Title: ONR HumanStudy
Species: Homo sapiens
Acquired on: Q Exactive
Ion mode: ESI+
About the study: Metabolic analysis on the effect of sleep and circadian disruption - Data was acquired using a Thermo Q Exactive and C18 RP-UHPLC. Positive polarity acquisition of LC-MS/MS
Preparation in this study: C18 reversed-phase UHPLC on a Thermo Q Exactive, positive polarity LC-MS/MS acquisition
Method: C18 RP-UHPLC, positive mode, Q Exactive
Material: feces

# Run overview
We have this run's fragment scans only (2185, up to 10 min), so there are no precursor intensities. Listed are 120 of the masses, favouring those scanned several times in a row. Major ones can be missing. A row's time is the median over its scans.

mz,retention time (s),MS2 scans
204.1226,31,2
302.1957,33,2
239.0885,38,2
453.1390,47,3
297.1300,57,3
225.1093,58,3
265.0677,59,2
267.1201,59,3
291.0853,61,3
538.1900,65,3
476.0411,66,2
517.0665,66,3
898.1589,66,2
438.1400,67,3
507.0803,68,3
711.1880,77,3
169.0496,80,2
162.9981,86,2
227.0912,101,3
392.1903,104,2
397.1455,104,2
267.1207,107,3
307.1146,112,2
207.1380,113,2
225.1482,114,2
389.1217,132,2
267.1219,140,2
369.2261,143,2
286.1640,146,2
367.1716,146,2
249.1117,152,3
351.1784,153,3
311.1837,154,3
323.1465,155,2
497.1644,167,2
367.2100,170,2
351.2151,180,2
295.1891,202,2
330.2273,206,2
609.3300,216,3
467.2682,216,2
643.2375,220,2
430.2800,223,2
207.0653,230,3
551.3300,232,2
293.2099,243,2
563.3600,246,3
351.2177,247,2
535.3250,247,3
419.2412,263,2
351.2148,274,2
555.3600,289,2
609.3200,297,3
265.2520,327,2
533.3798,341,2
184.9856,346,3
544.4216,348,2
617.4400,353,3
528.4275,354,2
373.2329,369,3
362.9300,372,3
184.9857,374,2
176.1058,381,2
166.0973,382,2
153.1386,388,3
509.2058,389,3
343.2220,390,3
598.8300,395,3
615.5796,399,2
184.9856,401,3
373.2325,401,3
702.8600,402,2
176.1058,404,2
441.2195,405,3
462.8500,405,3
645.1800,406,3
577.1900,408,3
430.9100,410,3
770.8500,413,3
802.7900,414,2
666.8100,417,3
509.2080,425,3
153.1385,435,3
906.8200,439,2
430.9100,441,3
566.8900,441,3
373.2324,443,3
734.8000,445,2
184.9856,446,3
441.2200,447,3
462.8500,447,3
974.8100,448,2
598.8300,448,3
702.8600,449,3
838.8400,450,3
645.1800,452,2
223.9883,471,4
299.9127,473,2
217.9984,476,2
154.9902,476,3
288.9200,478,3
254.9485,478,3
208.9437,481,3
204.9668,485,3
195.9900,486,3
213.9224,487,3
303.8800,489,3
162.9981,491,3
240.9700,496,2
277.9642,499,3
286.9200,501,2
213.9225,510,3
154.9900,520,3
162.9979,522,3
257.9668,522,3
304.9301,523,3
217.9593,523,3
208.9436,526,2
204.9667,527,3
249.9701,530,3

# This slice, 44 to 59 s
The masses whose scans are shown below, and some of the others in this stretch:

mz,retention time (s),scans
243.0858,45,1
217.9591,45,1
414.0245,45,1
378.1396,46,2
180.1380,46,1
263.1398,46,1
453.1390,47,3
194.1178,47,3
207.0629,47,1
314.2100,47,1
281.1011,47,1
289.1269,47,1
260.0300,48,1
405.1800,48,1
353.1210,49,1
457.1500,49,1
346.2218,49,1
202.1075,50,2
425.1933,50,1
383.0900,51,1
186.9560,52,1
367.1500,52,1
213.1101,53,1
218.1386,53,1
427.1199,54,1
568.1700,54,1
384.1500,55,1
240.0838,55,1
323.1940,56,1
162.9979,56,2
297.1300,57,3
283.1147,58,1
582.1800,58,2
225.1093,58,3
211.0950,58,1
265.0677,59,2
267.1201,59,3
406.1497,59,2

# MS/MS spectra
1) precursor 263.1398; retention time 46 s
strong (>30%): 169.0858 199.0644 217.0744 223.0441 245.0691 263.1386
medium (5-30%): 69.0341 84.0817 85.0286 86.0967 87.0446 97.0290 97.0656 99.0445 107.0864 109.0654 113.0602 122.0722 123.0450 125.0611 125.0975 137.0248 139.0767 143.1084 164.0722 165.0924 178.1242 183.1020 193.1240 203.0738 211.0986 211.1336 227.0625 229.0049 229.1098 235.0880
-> Low-mass fragments fit 139.0767 C8H11O2+, 125.0611 C7H9O2+, 123.0450 C7H7O2+, 107.0864 C8H11+, 97.0656 C6H9O+, 87.0446 C4H7O2+, 86.0967 C5H12N+, 85.0286 C4H5O2+, 84.0817 C5H10N+. Often a marker: 86.0967 (leucine or isoleucine immonium), 84.0817 (lysine or pipecolate immonium); isomers are possible.

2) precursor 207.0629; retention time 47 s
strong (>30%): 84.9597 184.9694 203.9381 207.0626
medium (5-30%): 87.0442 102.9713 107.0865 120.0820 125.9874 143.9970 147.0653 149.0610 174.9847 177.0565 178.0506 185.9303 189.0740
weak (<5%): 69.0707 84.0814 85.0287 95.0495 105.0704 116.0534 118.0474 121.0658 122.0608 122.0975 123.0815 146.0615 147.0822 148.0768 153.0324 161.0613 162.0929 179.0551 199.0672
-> Low-mass fragments fit 107.0865 C8H11+, 87.0442 C4H7O2+, 85.0287 C4H5O2+, 69.0707 C5H9+.

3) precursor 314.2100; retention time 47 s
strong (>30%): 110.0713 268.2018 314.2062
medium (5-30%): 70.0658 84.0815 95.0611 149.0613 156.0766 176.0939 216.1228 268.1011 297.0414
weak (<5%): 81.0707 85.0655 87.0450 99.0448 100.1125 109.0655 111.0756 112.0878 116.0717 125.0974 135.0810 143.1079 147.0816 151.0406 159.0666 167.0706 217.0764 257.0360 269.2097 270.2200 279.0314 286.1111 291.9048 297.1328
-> Tentative composition C15H28N3O4+.
Fragment ions:
  70.0658 C4H8N+
  81.0707 C6H9+
  84.0815 C5H10N+
  95.0611 C5H7N2+
  99.0448 C5H7O2+
  100.1125 C6H14N+
  109.0655 C7H9O+
  110.0713 C5H8N3+
  112.0878 C5H10N3+
  116.0717 C5H10NO2+ (loss of C10H18N2O2)
  135.0810 C9H11O+ (loss of C6H17N3O3)
  143.1079 C8H15O2+ (loss of C7H13N3O2)
  147.0816 C10H11O+
  156.0766 C6H10N3O2+ (loss of C9H18O2)
  159.0666 C7H11O4+ (loss of C8H17N3)
  167.0706 C9H11O3+ (loss of C6H17N3O)
  216.1228 C10H18NO4+ (loss of C5H10N2)
  268.2018 C14H26N3O2+ (loss of CH2O2)
  270.2200 C14H28N3O2+ (loss of CO2)
  314.2062 precursor

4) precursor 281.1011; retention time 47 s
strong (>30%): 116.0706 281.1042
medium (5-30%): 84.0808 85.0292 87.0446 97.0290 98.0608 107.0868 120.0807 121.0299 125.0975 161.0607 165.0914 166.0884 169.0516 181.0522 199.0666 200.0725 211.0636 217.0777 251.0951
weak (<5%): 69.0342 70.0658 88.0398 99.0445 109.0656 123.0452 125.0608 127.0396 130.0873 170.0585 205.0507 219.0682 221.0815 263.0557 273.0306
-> Losses from the precursor: C2H4O2 to 221.0815. Low-mass fragments fit 130.0873 C6H12NO2+, 125.0608 C7H9O2+, 123.0452 C7H7O2+, 120.0807 C8H10N+, 116.0706 C5H10NO2+, 107.0868 C8H11+, 88.0398 C3H6NO2+, 87.0446 C4H7O2+, 85.0292 C4H5O2+, 84.0808 C5H10N+, 70.0658 C4H8N+. Often a marker: 120.0807 (phenylalanine immonium), 84.0808 (lysine or pipecolate immonium), 70.0658 (proline immonium); isomers are possible.

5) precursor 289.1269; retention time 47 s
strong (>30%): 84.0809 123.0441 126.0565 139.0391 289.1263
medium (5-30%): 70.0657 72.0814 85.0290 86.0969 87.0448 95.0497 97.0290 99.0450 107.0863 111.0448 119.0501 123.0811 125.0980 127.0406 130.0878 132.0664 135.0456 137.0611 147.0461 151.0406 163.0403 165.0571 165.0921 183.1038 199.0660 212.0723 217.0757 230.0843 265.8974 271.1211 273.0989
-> Low-mass fragments fit 107.0863 C8H11+, 99.0450 C5H7O2+, 87.0448 C4H7O2+, 86.0969 C5H12N+, 85.0290 C4H5O2+, 84.0809 C5H10N+, 72.0814 C4H10N+, 70.0657 C4H8N+. Often a marker: 84.0809 (lysine or pipecolate immonium); isomers are possible.

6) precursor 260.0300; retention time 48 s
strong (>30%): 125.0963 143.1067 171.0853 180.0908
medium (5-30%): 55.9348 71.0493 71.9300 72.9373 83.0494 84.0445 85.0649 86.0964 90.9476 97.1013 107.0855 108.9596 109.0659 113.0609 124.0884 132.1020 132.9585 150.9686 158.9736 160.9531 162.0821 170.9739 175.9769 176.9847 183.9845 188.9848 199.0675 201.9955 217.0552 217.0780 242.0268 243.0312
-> Low-mass fragments fit 107.0855 C8H11+, 84.0445 C4H6NO+.

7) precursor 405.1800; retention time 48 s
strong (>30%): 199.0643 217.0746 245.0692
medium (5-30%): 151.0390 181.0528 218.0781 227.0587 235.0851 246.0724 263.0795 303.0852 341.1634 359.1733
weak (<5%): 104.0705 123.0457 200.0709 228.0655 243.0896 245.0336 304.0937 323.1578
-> Tentative formulas, best first: C16H29N4O6S+ 0.08.

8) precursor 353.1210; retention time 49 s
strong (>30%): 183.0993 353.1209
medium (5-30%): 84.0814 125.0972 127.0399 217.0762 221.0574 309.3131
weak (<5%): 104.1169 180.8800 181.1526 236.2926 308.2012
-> Low-mass fragments fit 104.1169 C4H14N3+, 84.0814 C5H10N+. Often a marker: 84.0814 (lysine or pipecolate immonium); isomers are possible.

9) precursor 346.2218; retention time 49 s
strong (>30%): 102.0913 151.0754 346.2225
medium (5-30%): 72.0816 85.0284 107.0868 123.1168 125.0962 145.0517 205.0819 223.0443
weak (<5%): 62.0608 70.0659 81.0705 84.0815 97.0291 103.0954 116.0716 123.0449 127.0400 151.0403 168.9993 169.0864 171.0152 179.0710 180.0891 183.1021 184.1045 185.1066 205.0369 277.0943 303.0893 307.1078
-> Likely formula C17H31NO6 ([M+H]+, ion C17H32NO6+). This scan alone may not settle the call.
Chance of each structure for C17H31NO6 [M+H]+:
  CC1(C)CC(OC(=O)CCC(=O)OCCO)CC(C)(C)N1CCO (in silico), p=14%
  CC1(C)CC(OCCOC(=O)CCC(=O)O)CC(C)(C)N1CCO (in silico), p=5%
  not listed, p=81%
Fragment ions:
  70.0659 C4H8N+
  72.0816 C4H10N+
  84.0815 C5H10N+
  85.0284 C4H5O2+
  102.0913 C5H12NO+
  107.0868 C8H11+
  123.1168 C9H15+
  127.0400 C6H7O3+
  151.0754 C9H11O2+
  183.1021 C10H15O3+ (loss of C7H17NO3)
  346.2225 precursor

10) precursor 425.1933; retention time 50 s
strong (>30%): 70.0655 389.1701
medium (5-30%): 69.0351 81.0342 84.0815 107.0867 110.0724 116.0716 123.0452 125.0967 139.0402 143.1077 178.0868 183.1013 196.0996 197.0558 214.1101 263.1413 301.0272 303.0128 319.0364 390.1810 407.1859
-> Losses from the precursor: H2O to 407.1859, 2 H2O to 389.1701, C6H10O5 to 263.1413. Low-mass fragments fit 143.1077 C8H15O2+, 123.0452 C7H7O2+, 116.0716 C5H10NO2+, 107.0867 C8H11+, 84.0815 C5H10N+, 70.0655 C4H8N+. Often a marker: 70.0655 (proline immonium); isomers are possible. Tentative formulas, best first: C20H29N2O8+ 0.14.

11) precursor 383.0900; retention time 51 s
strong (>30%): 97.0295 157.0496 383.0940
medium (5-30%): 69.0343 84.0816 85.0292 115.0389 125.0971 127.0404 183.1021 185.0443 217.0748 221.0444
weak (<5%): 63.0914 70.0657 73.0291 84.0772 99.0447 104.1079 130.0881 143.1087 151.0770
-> Low-mass fragments fit 115.0389 C5H7O3+, 97.0295 C5H5O2+, 85.0292 C4H5O2+, 84.0816 C5H10N+. Tentative formulas, best first: C16H19N2O7S+ 0.27.

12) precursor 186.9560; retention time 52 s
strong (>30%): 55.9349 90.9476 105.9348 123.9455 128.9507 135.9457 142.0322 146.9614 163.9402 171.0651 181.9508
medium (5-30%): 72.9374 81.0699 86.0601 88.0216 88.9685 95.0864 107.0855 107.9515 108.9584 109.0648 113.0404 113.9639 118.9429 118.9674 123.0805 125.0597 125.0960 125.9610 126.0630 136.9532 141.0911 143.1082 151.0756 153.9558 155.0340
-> Reads as inorganic or metal-containing ion.

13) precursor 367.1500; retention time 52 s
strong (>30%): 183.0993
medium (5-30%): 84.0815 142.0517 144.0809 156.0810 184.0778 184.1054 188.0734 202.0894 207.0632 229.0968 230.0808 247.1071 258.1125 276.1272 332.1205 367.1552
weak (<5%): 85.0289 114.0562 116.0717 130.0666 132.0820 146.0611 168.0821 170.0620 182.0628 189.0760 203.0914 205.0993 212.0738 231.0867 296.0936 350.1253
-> Ion formula C17H23N2O7+; adduct and structure open. This scan alone may not settle the call.

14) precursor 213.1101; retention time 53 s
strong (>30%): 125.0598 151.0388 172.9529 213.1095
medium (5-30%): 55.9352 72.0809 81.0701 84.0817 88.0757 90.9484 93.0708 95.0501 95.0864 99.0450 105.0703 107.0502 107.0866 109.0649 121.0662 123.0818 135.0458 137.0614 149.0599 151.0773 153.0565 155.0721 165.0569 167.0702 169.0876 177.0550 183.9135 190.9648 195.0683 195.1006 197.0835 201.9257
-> Losses from the precursor: H2O to 195.1006. Low-mass fragments fit 88.0757 C4H10NO+, 84.0817 C5H10N+, 72.0809 C4H10N+. Often a marker: 84.0817 (lysine or pipecolate immonium); isomers are possible.

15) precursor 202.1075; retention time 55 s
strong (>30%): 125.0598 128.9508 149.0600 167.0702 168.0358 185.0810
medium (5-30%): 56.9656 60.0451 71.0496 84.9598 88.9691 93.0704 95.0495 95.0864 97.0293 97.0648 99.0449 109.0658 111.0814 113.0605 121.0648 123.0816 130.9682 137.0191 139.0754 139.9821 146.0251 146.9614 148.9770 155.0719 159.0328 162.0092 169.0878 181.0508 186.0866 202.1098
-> Likely formula C9H12O4 ([M+NH4]+, ion C9H16NO4+).
Fragment ions:
  71.0496 C4H7O+ (loss of C5H9NO3)
  93.0704 C7H9+ (loss of C2H7NO4)
  95.0495 C6H7O+ (loss of C3H9NO3)
  95.0864 C7H11+ (loss of C2H5NO4)
  97.0293 C5H5O2+ (loss of C4H11NO2)
  97.0648 C6H9O+ (loss of C3H7NO3)
  99.0449 C5H7O2+ (loss of C4H9NO2)
  109.0658 C7H9O+ (loss of C2H7NO3)
  111.0814 C7H11O+ (loss of C2H5NO3)
  113.0605 C6H9O2+ (loss of C3H7NO2)
  121.0648 C8H9O+
  125.0598 C7H9O2+ (loss of C2H7NO2)
  139.0754 C8H11O2+ (loss of CH5NO2)
  149.0600 C9H9O2+ (loss of 2 H2O + NH3)
  167.0702 C9H11O3+ (loss of H2O + NH3)
  185.0810 C9H13O4+ (loss of NH3)

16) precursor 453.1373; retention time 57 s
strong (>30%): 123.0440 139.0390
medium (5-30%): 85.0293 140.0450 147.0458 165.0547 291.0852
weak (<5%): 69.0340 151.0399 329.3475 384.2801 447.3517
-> Likely formula C21H24O11 ([M+H]+, ion C21H25O11+). Likely class: Flavonoids.
Chance of each structure for C21H24O11 [M+H]+:
  Catechin 7-O-glucopyranoside, OCC1OC(Oc2cc(O)c3c(c2)OC(c2ccc(O)c(O)c2)C(O)C3)C(O)C(O)C1O, p=50%
  Catechin-5-O-glucoside, OCC1OC(Oc2cc(O)cc3c2CC(O)C(c2ccc(O)c(O)c2)O3)C(O)C(O)C1O, p=17%
  Catechin 4'-O-glucopyranoside, OCC1OC(Oc2ccc(C3Oc4cc(O)cc(O)c4CC3O)cc2O)C(O)C(O)C1O, p=7%
  Catechin 3'-glucoside, OCC1OC(Oc2cc(C3Oc4cc(O)cc(O)c4CC3O)ccc2O)C(O)C(O)C1O, p=5%
  not listed, p=21%
Fragment ions:
  85.0293 C4H5O2+
  123.0440 C7H7O2+
  139.0390 C7H7O3+
  165.0547 C9H9O3+
  291.0852 C15H15O6+ (loss of C6H10O5)

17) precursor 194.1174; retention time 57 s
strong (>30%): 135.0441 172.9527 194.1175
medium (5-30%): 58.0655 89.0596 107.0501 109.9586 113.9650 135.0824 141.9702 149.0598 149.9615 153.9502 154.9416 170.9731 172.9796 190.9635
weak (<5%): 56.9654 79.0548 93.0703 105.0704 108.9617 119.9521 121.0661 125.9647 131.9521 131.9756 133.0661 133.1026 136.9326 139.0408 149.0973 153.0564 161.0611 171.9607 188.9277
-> Tentative composition C11H16NO2+.

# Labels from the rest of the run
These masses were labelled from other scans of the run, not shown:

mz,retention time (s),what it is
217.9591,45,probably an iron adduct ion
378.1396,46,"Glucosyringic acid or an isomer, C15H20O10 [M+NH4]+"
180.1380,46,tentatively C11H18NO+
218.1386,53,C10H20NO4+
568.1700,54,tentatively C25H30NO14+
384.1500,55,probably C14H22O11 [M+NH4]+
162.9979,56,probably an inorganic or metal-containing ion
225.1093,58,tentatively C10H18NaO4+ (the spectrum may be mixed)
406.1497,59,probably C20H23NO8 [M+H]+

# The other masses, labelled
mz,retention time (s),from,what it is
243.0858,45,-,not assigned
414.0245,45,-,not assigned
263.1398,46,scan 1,not assigned
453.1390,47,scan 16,probably C21H24O11 [M+H]+
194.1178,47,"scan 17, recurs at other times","tentatively C11H16NO2+ (perhaps background, or a peak's tail)"
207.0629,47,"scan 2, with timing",probably [M+Na]+ of the molecule that gives 202.1075 (C9H12O4)
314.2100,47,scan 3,tentatively C15H28N3O4+
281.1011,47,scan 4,not assigned
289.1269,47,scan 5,not assigned
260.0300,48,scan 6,not assigned
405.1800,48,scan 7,not assigned
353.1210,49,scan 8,not assigned
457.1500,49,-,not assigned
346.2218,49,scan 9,probably C17H31NO6 [M+H]+
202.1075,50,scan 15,probably C9H12O4 [M+NH4]+
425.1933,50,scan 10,not assigned
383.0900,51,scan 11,not assigned
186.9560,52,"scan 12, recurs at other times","probably an inorganic or metal-containing ion (perhaps background, or a peak's tail)"
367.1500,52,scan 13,probably C17H23N2O7+
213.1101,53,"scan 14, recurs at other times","not assigned (perhaps background, or a peak's tail)"
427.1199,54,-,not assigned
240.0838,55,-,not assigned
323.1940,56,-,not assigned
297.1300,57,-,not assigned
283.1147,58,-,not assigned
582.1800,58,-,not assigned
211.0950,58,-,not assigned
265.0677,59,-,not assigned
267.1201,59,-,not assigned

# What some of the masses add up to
- At 50 s, 2 masses probably come from one molecule, C9H12O4: 202.1075 [M+NH4]+ and 207.0629 [M+Na]+.